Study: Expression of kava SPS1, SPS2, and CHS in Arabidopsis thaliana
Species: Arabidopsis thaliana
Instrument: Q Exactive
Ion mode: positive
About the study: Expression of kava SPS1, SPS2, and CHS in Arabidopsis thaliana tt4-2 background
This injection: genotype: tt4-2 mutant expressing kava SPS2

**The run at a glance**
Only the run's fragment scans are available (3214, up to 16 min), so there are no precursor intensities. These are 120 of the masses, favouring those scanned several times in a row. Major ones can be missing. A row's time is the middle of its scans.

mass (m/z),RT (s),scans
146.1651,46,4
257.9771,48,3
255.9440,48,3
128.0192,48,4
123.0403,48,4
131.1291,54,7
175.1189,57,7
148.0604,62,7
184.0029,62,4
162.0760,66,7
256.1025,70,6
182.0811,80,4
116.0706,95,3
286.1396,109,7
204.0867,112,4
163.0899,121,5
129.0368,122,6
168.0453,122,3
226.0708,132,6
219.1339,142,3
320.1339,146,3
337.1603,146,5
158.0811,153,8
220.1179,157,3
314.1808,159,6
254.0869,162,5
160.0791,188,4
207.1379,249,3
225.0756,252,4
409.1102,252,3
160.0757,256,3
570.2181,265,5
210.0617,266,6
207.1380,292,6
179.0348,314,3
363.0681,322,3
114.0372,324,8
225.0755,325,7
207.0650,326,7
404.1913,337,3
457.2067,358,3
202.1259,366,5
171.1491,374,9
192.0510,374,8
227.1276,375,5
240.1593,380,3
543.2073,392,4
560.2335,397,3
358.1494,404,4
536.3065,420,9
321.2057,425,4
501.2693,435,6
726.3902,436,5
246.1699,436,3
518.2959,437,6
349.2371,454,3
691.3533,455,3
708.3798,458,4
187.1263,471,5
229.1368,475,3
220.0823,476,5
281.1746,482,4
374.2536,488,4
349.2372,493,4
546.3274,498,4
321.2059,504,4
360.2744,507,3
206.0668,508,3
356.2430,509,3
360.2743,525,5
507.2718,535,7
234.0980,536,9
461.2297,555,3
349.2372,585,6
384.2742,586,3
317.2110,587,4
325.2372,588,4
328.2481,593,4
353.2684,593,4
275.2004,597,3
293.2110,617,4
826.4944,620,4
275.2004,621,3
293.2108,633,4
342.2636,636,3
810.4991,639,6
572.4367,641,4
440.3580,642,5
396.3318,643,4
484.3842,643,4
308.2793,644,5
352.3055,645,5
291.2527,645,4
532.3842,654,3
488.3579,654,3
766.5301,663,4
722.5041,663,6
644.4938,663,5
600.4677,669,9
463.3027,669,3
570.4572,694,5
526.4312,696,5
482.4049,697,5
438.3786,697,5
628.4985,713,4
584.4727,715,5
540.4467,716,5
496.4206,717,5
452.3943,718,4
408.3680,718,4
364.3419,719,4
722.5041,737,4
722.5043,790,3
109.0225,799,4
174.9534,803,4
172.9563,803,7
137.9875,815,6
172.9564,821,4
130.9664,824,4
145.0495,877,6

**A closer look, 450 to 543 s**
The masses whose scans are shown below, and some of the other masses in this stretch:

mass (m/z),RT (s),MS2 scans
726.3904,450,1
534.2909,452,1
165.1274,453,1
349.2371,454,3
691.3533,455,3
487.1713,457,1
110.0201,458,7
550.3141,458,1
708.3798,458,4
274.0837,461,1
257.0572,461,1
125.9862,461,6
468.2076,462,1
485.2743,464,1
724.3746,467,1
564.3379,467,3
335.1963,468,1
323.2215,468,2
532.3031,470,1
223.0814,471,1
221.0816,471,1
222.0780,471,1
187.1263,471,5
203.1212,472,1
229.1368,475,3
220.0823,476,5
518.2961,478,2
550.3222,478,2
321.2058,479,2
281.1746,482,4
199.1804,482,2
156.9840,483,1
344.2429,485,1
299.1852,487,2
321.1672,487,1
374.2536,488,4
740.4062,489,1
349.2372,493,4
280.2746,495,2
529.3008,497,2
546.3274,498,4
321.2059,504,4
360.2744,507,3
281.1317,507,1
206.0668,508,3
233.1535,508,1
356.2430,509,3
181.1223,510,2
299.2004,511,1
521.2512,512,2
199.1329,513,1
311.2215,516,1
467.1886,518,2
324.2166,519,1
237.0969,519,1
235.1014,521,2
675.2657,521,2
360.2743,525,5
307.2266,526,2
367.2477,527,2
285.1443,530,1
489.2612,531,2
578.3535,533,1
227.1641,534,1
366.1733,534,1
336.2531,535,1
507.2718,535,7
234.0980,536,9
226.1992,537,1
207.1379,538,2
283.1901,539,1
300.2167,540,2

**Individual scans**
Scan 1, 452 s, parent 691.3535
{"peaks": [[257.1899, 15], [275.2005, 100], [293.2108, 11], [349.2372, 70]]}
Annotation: Tentatively CCC=CCC1C(=O)C=CC1CCCCCCCC(=O)OC(CO)COC1OC(COC2OC(CO)C(O)C(O)C2O)C(O)C(O)C1O or a related isomer (C33H54O15, [M+H]+). Class: Fatty Acyls.
Assigned peaks:
349.2372 = C21H33O4+
293.2108 = C18H29O3+
275.2005 = C18H27O2+
257.1899 = C18H25O+

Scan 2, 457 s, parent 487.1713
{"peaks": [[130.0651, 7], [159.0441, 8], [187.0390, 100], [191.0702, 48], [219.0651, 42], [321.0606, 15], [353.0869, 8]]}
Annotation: C24H27N2O9+; most likely C24H23NO9 as [M+NH4]+. No structure assigned.
Assigned peaks:
353.0869 = C16H17O9+ loss of C8H10N2
321.0606 = C15H13O8+ loss of C9H14N2O
219.0651 = C12H11O4+
191.0702 = C11H11O3+
187.0390 = C11H7O3+
159.0441 = C10H7O2+
130.0651 = C9H8N+

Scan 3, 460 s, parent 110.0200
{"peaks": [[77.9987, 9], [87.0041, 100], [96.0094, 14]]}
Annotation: Reads as inorganic or metal-containing ion.

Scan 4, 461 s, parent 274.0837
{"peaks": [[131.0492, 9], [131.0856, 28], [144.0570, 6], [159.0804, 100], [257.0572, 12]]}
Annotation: Best ion formula, uncertain: C11H17NO5P+.
Assigned peaks:
257.0572 = C11H14O5P+ loss of NH3
131.0856 = C10H11+ loss of CH6NO5P
131.0492 = C9H7O+

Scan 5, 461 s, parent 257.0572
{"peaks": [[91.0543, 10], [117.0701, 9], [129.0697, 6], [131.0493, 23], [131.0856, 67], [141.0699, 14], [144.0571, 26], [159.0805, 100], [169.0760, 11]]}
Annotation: Best ion formula, uncertain: C11H14O5P+.
Assigned peaks:
159.0805 = C11H11O+ loss of H3PO4
144.0571 = C10H8O+•
141.0699 = C11H9+
131.0856 = C10H11+ loss of CH3O5P
131.0493 = C9H7O+ loss of C2H7O4P
129.0697 = C10H9+ loss of CH5O5P
117.0701 = C9H9+ loss of C2H5O5P
91.0543 = C7H7+ loss of C4H7O5P

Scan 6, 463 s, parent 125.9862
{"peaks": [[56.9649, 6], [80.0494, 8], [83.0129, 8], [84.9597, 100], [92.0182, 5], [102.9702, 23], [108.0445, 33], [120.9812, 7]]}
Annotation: Likely calcium adduct ion: CaC3H4NO2+.

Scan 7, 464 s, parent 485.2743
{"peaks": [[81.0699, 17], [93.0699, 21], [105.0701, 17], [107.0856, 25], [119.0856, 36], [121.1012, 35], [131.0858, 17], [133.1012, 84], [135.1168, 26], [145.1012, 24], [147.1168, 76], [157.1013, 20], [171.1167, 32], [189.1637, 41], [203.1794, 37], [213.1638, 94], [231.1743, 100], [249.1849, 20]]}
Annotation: A weak lead: MGMG 16:4, C25H40O9, [M+H]+.
Assigned peaks:
249.1849 = C16H25O2+
231.1743 = C16H23O+
213.1638 = C16H21+
203.1794 = C15H23+
189.1637 = C14H21+
171.1167 = C13H15+
157.1013 = C12H13+
147.1168 = C11H15+
145.1012 = C11H13+
135.1168 = C10H15+
133.1012 = C10H13+
131.0858 = C10H11+
121.1012 = C9H13+
119.0856 = C9H11+
107.0856 = C8H11+
105.0701 = C8H9+
93.0699 = C7H9+
81.0699 = C6H9+

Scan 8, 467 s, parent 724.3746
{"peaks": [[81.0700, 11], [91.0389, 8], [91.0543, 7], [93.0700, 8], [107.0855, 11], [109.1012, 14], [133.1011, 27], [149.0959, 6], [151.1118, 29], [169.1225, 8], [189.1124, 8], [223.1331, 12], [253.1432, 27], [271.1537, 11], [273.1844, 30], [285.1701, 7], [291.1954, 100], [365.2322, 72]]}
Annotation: C33H58NO16+; most likely C33H54O16 as [M+NH4]+. No structure assigned. This scan alone may not settle the call.
Assigned peaks:
365.2322 = C21H33O5+
291.1954 = C18H27O3+
285.1701 = C15H25O5+
273.1844 = C18H25O2+
271.1537 = C14H23O5+
253.1432 = C14H21O4+
223.1331 = C13H19O3+
189.1124 = C9H17O4+
169.1225 = C10H17O2+
151.1118 = C10H15O+
149.0959 = C10H13O+
133.1011 = C10H13+
109.1012 = C8H13+
107.0855 = C8H11+
93.0700 = C7H9+
91.0543 = C7H7+
91.0389 = C3H7O3+
81.0700 = C6H9+

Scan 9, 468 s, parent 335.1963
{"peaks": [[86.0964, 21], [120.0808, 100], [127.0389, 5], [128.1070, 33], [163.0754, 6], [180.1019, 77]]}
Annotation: Tentatively COC(=O)C(Cc1ccccc1)NC(=O)C(CC(C)C)NC(C)=O or a related isomer (C18H26N2O4, [M+H]+). Class: Carboxylic acids and derivatives.
Assigned peaks:
180.1019 = C10H14NO2+ loss of C8H13NO2
163.0754 = C10H11O2+ loss of C8H16N2O2
128.1070 = C7H14NO+
127.0389 = C6H7O3+
120.0808 = C8H10N+
86.0964 = C5H12N+

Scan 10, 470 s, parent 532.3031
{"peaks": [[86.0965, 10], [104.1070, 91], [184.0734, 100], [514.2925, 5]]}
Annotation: Likely the lipid PC 18:3 (C26H46NO8P, [M+H]+).
Assigned peaks:
514.2925 = C26H45NO7P+ loss of H2O
184.0734 = C5H15NO4P+
104.1070 = C5H14NO+
86.0965 = C5H12N+

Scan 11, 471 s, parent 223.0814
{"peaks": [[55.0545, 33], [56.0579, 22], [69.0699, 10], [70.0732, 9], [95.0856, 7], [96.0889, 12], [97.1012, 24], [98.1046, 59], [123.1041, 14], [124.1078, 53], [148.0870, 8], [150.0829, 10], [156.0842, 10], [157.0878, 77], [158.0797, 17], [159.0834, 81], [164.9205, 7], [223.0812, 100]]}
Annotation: By mass alone: 148.0870 C8H10N3+, 55.0545 C4H7+.

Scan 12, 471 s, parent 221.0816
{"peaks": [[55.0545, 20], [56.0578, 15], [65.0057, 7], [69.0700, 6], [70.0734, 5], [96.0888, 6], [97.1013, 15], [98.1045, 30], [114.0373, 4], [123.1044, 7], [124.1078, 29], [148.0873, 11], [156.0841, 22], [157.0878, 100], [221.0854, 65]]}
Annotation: By mass alone: 148.0873 C8H10N3+, 69.0700 C5H9+, 55.0545 C4H7+.

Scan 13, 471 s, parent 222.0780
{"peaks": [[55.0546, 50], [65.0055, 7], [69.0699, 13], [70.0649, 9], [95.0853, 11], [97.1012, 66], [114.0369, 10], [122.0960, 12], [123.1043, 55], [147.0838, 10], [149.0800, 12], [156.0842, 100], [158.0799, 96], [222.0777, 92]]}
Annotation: By mass alone: 97.1012 C7H13+, 95.0853 C7H11+, 70.0649 C4H8N+, 69.0699 C5H9+, 55.0546 C4H7+.

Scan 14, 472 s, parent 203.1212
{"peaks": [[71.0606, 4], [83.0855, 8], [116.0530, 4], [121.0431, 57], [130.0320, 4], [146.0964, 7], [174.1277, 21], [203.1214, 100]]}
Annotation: C9H19N2OS+; most likely C9H18N2OS as [M+H]+. No structure assigned. This scan alone may not settle the call.
Assigned peaks:
203.1214 = C9H19N2OS+ precursor
130.0320 = C5H8NOS+ loss of C4H11N
121.0431 = C3H9N2OS+ loss of C6H10
116.0530 = C5H10NS+ loss of C4H9NO
83.0855 = C6H11+ loss of C3H8N2OS
71.0606 = C3H7N2+ loss of C6H12OS

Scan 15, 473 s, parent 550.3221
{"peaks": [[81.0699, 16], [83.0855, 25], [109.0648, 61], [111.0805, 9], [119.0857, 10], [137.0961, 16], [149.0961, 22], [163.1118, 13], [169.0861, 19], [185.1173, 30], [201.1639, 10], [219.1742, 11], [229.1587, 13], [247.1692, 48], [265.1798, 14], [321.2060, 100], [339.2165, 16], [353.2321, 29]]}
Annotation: C26H48NO11+; most likely C26H44O11 as [M+NH4]+. No structure assigned.
Assigned peaks:
353.2321 = C20H33O5+ loss of C6H15NO6
339.2165 = C19H31O5+
265.1798 = C16H25O3+
247.1692 = C16H23O2+
229.1587 = C16H21O+
219.1742 = C15H23O+
201.1639 = C15H21+
185.1173 = C10H17O3+
169.0861 = C9H13O3+
163.1118 = C11H15O+
149.0961 = C10H13O+
137.0961 = C9H13O+
119.0857 = C9H11+
111.0805 = C7H11O+
109.0648 = C7H9O+
83.0855 = C6H11+
81.0699 = C6H9+

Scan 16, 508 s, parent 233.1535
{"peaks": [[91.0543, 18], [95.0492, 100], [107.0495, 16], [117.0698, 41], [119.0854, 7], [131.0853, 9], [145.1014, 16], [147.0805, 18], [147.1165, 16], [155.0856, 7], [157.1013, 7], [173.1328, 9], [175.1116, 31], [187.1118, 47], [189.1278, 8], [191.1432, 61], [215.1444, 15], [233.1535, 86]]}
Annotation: Composition C15H21O2+; not identified further.
Assigned peaks:
233.1535 = C15H21O2+ precursor
191.1432 = C13H19O+ loss of C2H2O
189.1278 = C13H17O+ loss of C2H4O
187.1118 = C13H15O+ loss of C2H6O
175.1116 = C12H15O+ loss of C3H6O
173.1328 = C13H17+ loss of C2H4O2
157.1013 = C12H13+ loss of C3H8O2
155.0856 = C12H11+
147.1165 = C11H15+ loss of C4H6O2
147.0805 = C10H11O+ loss of C5H10O
145.1014 = C11H13+ loss of C4H8O2
131.0853 = C10H11+ loss of C5H10O2
119.0854 = C9H11+ loss of C6H10O2
117.0698 = C9H9+ loss of C6H12O2
107.0495 = C7H7O+ loss of C8H14O
95.0492 = C6H7O+ loss of C9H14O
91.0543 = C7H7+ loss of C8H14O2

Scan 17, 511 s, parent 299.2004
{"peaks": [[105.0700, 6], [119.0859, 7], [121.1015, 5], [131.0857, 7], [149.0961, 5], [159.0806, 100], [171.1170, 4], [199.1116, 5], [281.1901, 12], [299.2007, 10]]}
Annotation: Composition C20H27O2+; not identified further.
Assigned peaks:
299.2007 = C20H27O2+ precursor
281.1901 = C20H25O+ loss of H2O
199.1116 = C14H15O+ loss of C6H12O
171.1170 = C13H15+ loss of C7H12O2
159.0806 = C11H11O+ loss of C9H16O
149.0961 = C10H13O+ loss of C10H14O
131.0857 = C10H11+ loss of C10H16O2
121.1015 = C9H13+ loss of C11H14O2
119.0859 = C9H11+ loss of C11H16O2
105.0700 = C8H9+ loss of C12H18O2

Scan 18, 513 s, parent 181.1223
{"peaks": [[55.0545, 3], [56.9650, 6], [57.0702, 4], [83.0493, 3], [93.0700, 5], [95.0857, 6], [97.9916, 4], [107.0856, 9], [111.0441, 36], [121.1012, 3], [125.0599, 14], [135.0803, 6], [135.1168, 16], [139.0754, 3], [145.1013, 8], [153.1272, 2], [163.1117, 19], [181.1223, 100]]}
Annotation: Composition C11H17O2+; not identified further.
Assigned peaks:
181.1223 = C11H17O2+ precursor
163.1117 = C11H15O+ loss of H2O
153.1272 = C10H17O+ loss of CO
145.1013 = C11H13+ loss of 2 H2O
139.0754 = C8H11O2+ loss of C3H6
135.1168 = C10H15+ loss of CH2O2
135.0803 = C9H11O+ loss of C2H6O
125.0599 = C7H9O2+ loss of C4H8
121.1012 = C9H13+ loss of C2H4O2
111.0441 = C6H7O2+ loss of C5H10
107.0856 = C8H11+ loss of C3H6O2
95.0857 = C7H11+ loss of C4H6O2
93.0700 = C7H9+ loss of C4H8O2
83.0493 = C5H7O+ loss of C6H10O
57.0702 = C4H9+ loss of C7H8O2
55.0545 = C4H7+ loss of C7H10O2

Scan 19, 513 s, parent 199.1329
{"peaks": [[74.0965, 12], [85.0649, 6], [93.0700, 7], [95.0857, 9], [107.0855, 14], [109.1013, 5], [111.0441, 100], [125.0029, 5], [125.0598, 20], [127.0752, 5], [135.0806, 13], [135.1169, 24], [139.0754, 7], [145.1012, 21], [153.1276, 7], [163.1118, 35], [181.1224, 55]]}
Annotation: Composition C11H19O3+; not identified further.
Assigned peaks:
181.1224 = C11H17O2+ loss of H2O
163.1118 = C11H15O+ loss of 2 H2O
153.1276 = C10H17O+ loss of CH2O2
145.1012 = C11H13+ loss of 3 H2O
139.0754 = C8H11O2+ loss of C3H8O
135.1169 = C10H15+ loss of CH2O2 + H2O
135.0806 = C9H11O+
127.0752 = C7H11O2+ loss of C4H8O
125.0598 = C7H9O2+ loss of C4H10O
111.0441 = C6H7O2+ loss of C5H12O
109.1013 = C8H13+ loss of C3H6O3
107.0855 = C8H11+ loss of C3H8O3
95.0857 = C7H11+ loss of C4H8O3
93.0700 = C7H9+ loss of C4H10O3
85.0649 = C5H9O+ loss of C6H10O2

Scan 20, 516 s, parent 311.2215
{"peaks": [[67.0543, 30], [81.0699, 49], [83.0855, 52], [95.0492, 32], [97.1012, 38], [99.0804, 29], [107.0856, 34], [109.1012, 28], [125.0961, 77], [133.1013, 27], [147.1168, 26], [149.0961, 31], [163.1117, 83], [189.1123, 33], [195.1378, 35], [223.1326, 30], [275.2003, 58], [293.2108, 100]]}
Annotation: Composition C18H31O4+; not identified further. Class: Fatty Acyls.
Assigned peaks:
293.2108 = C18H29O3+ loss of H2O
275.2003 = C18H27O2+ loss of 2 H2O
223.1326 = C13H19O3+ loss of C5H12O
195.1378 = C12H19O2+ loss of C6H12O2
189.1123 = C9H17O4+ loss of C9H14
163.1117 = C11H15O+ loss of C7H16O3
149.0961 = C10H13O+ loss of C8H18O3
147.1168 = C11H15+ loss of C7H16O4
133.1013 = C10H13+ loss of C8H18O4
125.0961 = C8H13O+ loss of C10H18O3
109.1012 = C8H13+
107.0856 = C8H11+
99.0804 = C6H11O+
97.1012 = C7H13+
95.0492 = C6H7O+
83.0855 = C6H11+
81.0699 = C6H9+
67.0543 = C5H7+

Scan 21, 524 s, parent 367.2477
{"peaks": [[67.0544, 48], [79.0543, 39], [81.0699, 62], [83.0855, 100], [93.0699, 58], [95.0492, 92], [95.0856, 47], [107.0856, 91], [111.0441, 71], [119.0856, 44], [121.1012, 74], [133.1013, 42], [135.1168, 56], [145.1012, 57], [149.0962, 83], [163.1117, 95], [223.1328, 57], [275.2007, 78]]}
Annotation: Composition C21H35O5+; not identified further.
Assigned peaks:
275.2007 = C18H27O2+ loss of C3H8O3
223.1328 = C13H19O3+ loss of C8H16O2
163.1117 = C11H15O+
149.0962 = C10H13O+
145.1012 = C11H13+
135.1168 = C10H15+
133.1013 = C10H13+
121.1012 = C9H13+
119.0856 = C9H11+
111.0441 = C6H7O2+
107.0856 = C8H11+
95.0856 = C7H11+
95.0492 = C6H7O+
93.0699 = C7H9+
83.0855 = C6H11+
81.0699 = C6H9+
79.0543 = C6H7+
67.0544 = C5H7+

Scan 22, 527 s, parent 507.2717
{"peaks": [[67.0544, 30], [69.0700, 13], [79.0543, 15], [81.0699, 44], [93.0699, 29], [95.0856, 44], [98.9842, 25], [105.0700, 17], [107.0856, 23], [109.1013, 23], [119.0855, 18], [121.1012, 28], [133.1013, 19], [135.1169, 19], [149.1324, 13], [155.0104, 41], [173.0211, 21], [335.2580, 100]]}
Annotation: [M+H]+ of LPG 18:3, C24H43O9P.
Assigned peaks:
335.2580 = C21H35O3+ loss of C3H9O6P
173.0211 = C3H10O6P+
155.0104 = C3H8O5P+
149.1324 = C11H17+
135.1169 = C10H15+
133.1013 = C10H13+
121.1012 = C9H13+
119.0855 = C9H11+
109.1013 = C8H13+
107.0856 = C8H11+
105.0700 = C8H9+
98.9842 = H4O4P+
95.0856 = C7H11+
93.0699 = C7H9+
81.0699 = C6H9+
79.0543 = C6H7+
69.0700 = C5H9+
67.0544 = C5H7+

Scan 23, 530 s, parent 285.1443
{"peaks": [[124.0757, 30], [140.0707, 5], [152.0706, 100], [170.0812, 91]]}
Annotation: Best ion formula, uncertain: C13H21N2O5+.
Assigned peaks:
170.0812 = C8H12NO3+ loss of C5H9NO2
152.0706 = C8H10NO2+ loss of C5H11NO3
140.0707 = C7H10NO2+ loss of C6H11NO3
124.0757 = C7H10NO+ loss of C6H11NO4

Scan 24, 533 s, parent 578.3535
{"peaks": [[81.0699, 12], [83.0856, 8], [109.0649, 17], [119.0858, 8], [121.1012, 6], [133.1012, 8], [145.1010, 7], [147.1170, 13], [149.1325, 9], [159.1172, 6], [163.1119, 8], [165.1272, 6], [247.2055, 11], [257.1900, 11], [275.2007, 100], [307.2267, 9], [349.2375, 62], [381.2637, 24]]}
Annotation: C28H52NO11+; most likely C28H48O11 as [M+NH4]+. No structure assigned.
Assigned peaks:
381.2637 = C22H37O5+ loss of C6H15NO6
307.2267 = C19H31O3+
275.2007 = C18H27O2+
257.1900 = C18H25O+
247.2055 = C17H27O+
165.1272 = C11H17O+
163.1119 = C11H15O+
159.1172 = C12H15+
149.1325 = C11H17+
147.1170 = C11H15+
145.1010 = C11H13+
133.1012 = C10H13+
121.1012 = C9H13+
119.0858 = C9H11+
109.0649 = C7H9O+
83.0856 = C6H11+
81.0699 = C6H9+

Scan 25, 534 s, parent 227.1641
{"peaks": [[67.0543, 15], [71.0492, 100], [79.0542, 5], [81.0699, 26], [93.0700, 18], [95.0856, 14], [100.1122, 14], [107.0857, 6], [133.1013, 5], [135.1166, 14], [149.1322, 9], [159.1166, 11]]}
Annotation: Composition C13H23O3+; not identified further. Class: Fatty Acyls.
Assigned peaks:
159.1166 = C12H15+
149.1322 = C11H17+ loss of C2H6O3
135.1166 = C10H15+ loss of C3H8O3
133.1013 = C10H13+
107.0857 = C8H11+ loss of C5H12O3
95.0856 = C7H11+ loss of C6H12O3
93.0700 = C7H9+ loss of C6H14O3
81.0699 = C6H9+ loss of C7H14O3
79.0542 = C6H7+ loss of C7H16O3
71.0492 = C4H7O+ loss of C9H16O2
67.0543 = C5H7+ loss of C8H16O3

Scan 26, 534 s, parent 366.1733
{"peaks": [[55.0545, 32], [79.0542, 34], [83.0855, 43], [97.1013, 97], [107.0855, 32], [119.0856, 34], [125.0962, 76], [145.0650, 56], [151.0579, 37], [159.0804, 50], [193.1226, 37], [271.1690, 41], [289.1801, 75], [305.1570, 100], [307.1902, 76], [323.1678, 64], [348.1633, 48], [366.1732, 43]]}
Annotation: Composition C19H28NO4S+; not identified further.
Assigned peaks:
366.1732 = C19H28NO4S+ precursor
348.1633 = C19H26NO3S+ loss of H2O
323.1678 = C18H27O3S+ loss of HNCO
307.1902 = C18H27O4+ loss of CHNS
305.1570 = C18H25O2S+ loss of CH3NO2
289.1801 = C18H25O3+ loss of CH3NOS
271.1690 = C18H23O2+ loss of CH5NO2S
193.1226 = C12H17O2+ loss of C7H11NO2S
159.0804 = C11H11O+
151.0579 = C9H11S+
145.0650 = C10H9O+
125.0962 = C8H13O+
119.0856 = C9H11+
107.0855 = C8H11+
97.1013 = C7H13+
83.0855 = C6H11+
79.0542 = C6H7+
55.0545 = C4H7+

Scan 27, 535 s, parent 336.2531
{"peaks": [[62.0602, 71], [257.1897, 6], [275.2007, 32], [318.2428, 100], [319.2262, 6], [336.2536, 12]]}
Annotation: C20H34NO3+; most likely C20H33NO3 as [M+H]+. No structure assigned.
Assigned peaks:
336.2536 = C20H34NO3+ precursor
319.2262 = C20H31O3+ loss of NH3
318.2428 = C20H32NO2+ loss of H2O
275.2007 = C18H27O2+ loss of C2H7NO
257.1897 = C18H25O+
62.0602 = C2H8NO+
Structure candidates for C20H33NO3 [M+H]+, most likely first:
CCC=CCC1C(=O)C=CC1CCCCCCCC(=O)NCCO 0.32
CCC=CCC1C=CC(=O)C1CCCCCCCC(=O)NCCO (in silico) 0.03
none of these 0.65

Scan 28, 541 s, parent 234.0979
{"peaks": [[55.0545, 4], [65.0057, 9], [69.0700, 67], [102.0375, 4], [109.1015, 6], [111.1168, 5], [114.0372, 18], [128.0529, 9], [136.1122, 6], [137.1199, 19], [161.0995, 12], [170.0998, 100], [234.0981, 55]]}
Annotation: Level 3: C10H19NOS2 | [M+H]+ | 1-isothiocyanato-8-methanesulfinyloctane or isomer | CS(=O)CCCCCCCCN=C=S. (Organosulfur compounds / Sulfoxides).
Assigned peaks:
234.0981 = C10H20NOS2+ precursor
170.0998 = C9H16NS+ loss of CH4OS
161.0995 = C8H17OS+ loss of C2H3NS
136.1122 = C9H14N+
128.0529 = C6H10NS+ loss of C4H10OS
114.0372 = C5H8NS+ loss of C5H12OS

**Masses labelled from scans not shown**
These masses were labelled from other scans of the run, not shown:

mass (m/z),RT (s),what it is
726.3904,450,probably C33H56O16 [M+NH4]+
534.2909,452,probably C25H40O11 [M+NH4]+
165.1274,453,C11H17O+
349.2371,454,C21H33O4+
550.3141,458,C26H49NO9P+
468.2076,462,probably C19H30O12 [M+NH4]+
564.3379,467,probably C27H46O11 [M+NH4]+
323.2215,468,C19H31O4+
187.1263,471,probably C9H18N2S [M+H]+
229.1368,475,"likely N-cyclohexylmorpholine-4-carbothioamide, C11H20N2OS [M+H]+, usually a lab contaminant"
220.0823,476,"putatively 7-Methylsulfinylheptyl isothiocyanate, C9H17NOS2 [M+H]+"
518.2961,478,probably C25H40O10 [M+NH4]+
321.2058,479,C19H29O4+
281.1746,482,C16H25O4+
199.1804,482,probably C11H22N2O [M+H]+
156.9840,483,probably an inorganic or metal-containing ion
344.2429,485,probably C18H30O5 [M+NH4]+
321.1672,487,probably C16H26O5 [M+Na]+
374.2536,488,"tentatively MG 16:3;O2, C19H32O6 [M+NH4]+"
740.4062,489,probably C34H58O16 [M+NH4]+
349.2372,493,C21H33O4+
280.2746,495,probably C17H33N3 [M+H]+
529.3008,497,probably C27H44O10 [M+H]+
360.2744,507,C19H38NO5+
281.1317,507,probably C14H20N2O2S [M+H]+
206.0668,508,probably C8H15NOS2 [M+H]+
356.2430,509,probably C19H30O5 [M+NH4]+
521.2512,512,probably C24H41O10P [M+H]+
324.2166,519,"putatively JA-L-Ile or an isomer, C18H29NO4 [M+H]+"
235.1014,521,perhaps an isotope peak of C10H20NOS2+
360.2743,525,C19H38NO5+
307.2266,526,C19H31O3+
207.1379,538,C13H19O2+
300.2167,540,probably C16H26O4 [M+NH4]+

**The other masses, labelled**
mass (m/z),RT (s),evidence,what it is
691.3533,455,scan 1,"tentatively CCC=CCC1C(=O)C=CC1CCCCCCCC(=O)OC(CO)COC1OC(COC2OC(CO)C(O)C(O)C2O)C(O)C(O)C1O or an isomer, C33H54O15 [M+H]+"
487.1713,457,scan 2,probably C24H23NO9 [M+NH4]+
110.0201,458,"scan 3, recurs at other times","probably an inorganic or metal-containing ion (perhaps background, or a peak's tail)"
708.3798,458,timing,probably [M+NH4]+ of the molecule that gives 691.3533 (C33H54O15)
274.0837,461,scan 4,tentatively C11H17NO5P+
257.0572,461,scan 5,tentatively C11H14O5P+
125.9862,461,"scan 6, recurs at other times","probably a calcium adduct ion (perhaps background, or a peak's tail)"
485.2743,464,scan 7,"tentatively MGMG 16:4, C25H40O9 [M+H]+"
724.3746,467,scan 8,probably C33H54O16 [M+NH4]+
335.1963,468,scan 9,"tentatively COC(=O)C(Cc1ccccc1)NC(=O)C(CC(C)C)NC(C)=O or an isomer, C18H26N2O4 [M+H]+"
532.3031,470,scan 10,"likely PC 18:3, C26H46NO8P [M+H]+"
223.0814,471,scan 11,not assigned
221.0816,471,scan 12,not assigned
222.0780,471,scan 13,not assigned
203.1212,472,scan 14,probably C9H18N2OS [M+H]+
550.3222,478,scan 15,probably C26H44O11 [M+NH4]+
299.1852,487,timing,probably [M+H]+ of the molecule that gives 321.1672 (C16H26O5)
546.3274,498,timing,probably [M+NH4]+ of the molecule that gives 529.3008 (C27H44O10)
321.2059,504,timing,probably [M+H-H2O]+ of the molecule that gives 356.2430 (C19H30O5)
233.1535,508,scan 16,C15H21O2+
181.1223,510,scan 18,C11H17O2+
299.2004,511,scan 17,C20H27O2+
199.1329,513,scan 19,C11H19O3+
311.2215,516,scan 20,C18H31O4+
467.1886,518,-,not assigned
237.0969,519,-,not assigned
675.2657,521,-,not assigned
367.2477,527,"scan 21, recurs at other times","C21H35O5+ (perhaps background, or a peak's tail)"
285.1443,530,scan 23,tentatively C13H21N2O5+
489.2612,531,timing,probably [M+H-H2O]+ of the molecule that gives 507.2718 (LPG 18:3)
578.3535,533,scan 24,probably C28H48O11 [M+NH4]+
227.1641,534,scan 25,C13H23O3+
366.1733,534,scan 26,C19H28NO4S+
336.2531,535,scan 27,probably C20H33NO3 [M+H]+
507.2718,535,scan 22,"LPG 18:3, C24H43O9P [M+H]+"
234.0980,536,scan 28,"tentatively 1-isothiocyanato-8-methanesulfinyloctane or an isomer, C10H19NOS2 [M+H]+"
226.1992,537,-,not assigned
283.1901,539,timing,probably [M+H]+ of the molecule that gives 300.2167 (C16H26O4)

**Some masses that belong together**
- At 455 s, 2 masses probably come from one molecule, tentatively CCC=CCC1C(=O)C=CC1CCCCCCCC(=O)OC(CO)COC1OC(COC2OC(CO)C(O)C(O)C2O)C(O)C(O)C1O or an isomer (C33H54O15): 691.3533 [M+H]+ and 708.3798 [M+NH4]+.
- At 487 s, 2 masses probably come from one molecule, C16H26O5: 321.1672 [M+Na]+ and 299.1852 [M+H]+.
- At 497 s, 2 masses probably come from one molecule, C27H44O10: 529.3008 [M+H]+ and 546.3274 [M+NH4]+.
- At 509 s, 2 masses probably come from one molecule, C19H30O5: 356.2430 [M+NH4]+ and 321.2059 [M+H-H2O]+.
- At 535 s, 2 masses probably come from one molecule, LPG 18:3 (C24H43O9P): 507.2718 [M+H]+ and 489.2612 [M+H-H2O]+.
- At 540 s, 2 masses probably come from one molecule, C16H26O4: 300.2167 [M+NH4]+ and 283.1901 [M+H]+.